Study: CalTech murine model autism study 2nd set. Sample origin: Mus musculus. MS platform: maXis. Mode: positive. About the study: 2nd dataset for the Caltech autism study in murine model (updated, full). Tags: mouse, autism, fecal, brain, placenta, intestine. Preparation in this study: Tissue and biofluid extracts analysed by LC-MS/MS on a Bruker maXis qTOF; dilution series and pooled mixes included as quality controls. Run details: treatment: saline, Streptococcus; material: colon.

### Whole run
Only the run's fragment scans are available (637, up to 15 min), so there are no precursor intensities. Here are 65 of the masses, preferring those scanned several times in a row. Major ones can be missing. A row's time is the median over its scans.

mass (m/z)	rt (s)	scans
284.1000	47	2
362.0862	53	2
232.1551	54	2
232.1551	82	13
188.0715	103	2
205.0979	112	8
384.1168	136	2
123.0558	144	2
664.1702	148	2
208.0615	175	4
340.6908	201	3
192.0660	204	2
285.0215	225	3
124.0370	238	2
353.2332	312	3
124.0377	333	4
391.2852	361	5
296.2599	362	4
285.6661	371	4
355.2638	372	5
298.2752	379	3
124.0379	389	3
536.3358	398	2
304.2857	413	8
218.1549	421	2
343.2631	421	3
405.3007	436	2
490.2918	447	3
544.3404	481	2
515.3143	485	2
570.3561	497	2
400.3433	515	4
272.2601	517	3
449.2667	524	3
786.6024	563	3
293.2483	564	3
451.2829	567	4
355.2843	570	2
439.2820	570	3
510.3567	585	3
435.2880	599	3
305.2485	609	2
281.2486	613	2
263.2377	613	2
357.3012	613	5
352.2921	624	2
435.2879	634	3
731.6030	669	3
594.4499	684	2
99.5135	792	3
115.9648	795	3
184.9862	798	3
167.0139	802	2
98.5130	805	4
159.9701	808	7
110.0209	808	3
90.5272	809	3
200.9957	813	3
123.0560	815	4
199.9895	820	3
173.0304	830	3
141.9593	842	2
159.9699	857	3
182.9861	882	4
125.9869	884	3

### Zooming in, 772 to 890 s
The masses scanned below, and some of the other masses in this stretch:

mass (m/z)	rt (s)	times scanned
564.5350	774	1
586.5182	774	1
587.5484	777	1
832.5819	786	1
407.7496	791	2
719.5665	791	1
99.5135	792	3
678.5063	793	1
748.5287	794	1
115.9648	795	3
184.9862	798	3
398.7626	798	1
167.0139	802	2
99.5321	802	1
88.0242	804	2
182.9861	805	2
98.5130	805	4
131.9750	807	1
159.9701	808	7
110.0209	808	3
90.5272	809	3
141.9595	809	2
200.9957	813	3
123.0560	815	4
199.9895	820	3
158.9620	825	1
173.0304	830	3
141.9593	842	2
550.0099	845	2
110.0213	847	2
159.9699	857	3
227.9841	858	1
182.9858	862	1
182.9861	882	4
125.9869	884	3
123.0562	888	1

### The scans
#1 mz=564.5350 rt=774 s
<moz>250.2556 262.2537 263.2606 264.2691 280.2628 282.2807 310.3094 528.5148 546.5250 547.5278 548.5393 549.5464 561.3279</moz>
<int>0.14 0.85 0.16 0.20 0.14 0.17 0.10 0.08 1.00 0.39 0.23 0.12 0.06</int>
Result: C36H70NO3+; most likely C36H69NO3 as [M+H]+. No structure assigned. Estimated probability 0.91. Class: Sphingolipids. A better scan would help confirm this.
Annotated peaks: 250.2556 C17H32N+; 262.2537 C18H32N+; 264.2691 C18H34N+; 282.2807 C18H36NO+; 528.5148 C36H66NO+ (2 H2O lost); 546.5250 C36H68NO2+ (H2O lost)

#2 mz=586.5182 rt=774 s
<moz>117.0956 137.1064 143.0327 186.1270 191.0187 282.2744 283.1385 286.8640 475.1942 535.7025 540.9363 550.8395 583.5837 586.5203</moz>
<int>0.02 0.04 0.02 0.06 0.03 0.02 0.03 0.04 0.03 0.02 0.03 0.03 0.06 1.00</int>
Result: Appears at about the same time as scan 1, and the two masses fit one molecule, C36H69NO3, as [M+H]+ there and [M+Na]+ here. So this ion is probably C36H69NNaO3+.

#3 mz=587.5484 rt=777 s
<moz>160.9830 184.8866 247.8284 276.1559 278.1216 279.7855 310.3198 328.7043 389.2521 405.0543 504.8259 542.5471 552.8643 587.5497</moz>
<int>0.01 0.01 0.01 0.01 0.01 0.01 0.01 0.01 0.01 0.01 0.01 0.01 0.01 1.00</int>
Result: The ion is C36H72N2NaO2+. This ion alone may not settle the call.

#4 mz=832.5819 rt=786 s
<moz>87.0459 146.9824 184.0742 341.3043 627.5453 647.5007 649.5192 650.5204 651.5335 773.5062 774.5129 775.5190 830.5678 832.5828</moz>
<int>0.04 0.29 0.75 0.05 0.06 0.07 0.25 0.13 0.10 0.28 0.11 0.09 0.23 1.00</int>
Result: Ion formula probably C46H84NNaO8P+. Estimated probability 0.61.
Annotated peaks: 146.9824 C2H5NaO4P+; 774.5129 C42H74NNaO8P+ (C4H10 lost); 775.5190 C42H75NNaO8P+•; 832.5828 precursor

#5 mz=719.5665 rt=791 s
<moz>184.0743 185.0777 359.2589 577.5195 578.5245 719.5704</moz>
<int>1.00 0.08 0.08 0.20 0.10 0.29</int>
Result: C39H80N2O7P+; most likely C39H79N2O7P as [M+H]+. No structure assigned. A better scan would help confirm this. Estimated probability 0.83.
Annotated peaks: 184.0743 C5H15NO4P+; 359.2589 C23H35O3+; 719.5704 precursor

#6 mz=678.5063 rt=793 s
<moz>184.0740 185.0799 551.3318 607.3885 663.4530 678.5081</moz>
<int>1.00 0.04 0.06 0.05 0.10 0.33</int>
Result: PC 28:0, C36H72NO8P, [M+H]+; phosphatidylcholine by its class-specific fragments.
Annotated peaks: 184.0740 C5H15NO4P+; 678.5081 precursor

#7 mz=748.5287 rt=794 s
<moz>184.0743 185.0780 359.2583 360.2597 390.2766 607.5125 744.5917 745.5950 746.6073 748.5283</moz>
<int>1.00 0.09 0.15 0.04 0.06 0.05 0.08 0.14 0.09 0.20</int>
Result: The ion is C43H75NO7P+. Estimated probability 0.96. Class: Glycerophospholipids.
Annotated peaks: 184.0743 C5H15NO4P+; 359.2583 C23H35O3+; 607.5125 C41H67O3+ (C2H8NO4P lost); 748.5283 precursor

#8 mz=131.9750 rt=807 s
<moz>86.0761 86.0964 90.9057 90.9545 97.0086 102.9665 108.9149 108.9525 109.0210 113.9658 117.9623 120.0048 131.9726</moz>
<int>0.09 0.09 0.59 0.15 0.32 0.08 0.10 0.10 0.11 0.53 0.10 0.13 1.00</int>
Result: Reads as inorganic or metal-containing ion. Estimated probability 0.65.

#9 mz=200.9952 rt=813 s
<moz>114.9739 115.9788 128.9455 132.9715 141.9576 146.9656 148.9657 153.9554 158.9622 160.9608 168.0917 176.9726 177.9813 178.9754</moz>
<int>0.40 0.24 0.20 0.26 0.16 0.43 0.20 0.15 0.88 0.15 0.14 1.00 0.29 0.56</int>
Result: Reads as inorganic or metal-containing ion. Estimated probability 0.65.

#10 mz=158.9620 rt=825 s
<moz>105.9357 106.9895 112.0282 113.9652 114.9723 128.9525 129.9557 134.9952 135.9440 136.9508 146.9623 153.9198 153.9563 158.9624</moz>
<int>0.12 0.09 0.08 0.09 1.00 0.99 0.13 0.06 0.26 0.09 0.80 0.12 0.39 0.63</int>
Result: Reads as salt cluster ion. Estimated probability 0.80.

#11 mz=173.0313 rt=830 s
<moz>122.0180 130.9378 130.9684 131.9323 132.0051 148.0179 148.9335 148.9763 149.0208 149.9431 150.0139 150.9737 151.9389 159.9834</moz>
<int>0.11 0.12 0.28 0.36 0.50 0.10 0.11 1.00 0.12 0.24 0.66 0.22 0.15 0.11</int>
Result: Reads as inorganic or metal-containing ion. Estimated probability 0.65.

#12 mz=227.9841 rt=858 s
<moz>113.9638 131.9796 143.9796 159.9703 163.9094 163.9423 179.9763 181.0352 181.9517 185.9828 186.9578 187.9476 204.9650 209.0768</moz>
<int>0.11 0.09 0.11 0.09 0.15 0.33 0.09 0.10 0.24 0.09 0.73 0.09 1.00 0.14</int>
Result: Reads as inorganic or metal-containing ion. Estimated probability 0.80.

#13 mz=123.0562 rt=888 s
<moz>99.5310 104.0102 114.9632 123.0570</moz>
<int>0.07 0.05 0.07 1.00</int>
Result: Ion formula probably C6H7N2O+. A better scan would help confirm this.

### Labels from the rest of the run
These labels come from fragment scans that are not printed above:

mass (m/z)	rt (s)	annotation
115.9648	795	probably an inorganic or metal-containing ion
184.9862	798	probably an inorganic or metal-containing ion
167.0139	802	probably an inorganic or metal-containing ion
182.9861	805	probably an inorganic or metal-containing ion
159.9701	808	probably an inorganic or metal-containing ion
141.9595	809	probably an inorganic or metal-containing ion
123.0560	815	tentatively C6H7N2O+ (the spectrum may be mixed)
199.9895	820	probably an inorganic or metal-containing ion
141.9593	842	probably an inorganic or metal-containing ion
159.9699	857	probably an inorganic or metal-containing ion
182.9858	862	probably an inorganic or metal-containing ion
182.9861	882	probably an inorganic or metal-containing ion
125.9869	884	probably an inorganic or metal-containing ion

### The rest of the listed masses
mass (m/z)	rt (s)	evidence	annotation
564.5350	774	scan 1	probably C36H69NO3 [M+H]+
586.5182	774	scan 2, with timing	probably [M+Na]+ of the molecule that gives 564.5350 (C36H69NO3)
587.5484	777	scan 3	probably C36H72N2NaO2+
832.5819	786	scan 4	tentatively C46H84NNaO8P+
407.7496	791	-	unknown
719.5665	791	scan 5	probably C39H79N2O7P [M+H]+
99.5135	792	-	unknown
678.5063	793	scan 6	PC 28:0, C36H72NO8P [M+H]+
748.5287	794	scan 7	C43H75NO7P+
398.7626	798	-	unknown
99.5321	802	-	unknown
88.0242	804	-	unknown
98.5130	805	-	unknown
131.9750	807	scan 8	probably an inorganic or metal-containing ion
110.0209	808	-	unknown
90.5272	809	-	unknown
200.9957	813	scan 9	probably an inorganic or metal-containing ion
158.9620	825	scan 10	probably a salt cluster ion
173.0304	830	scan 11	probably an inorganic or metal-containing ion
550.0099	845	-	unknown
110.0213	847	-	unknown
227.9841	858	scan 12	probably an inorganic or metal-containing ion
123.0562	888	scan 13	tentatively C6H7N2O+

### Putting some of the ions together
- At 774 s, 2 masses probably come from one molecule, C36H69NO3: 564.5350 [M+H]+ and 586.5182 [M+Na]+.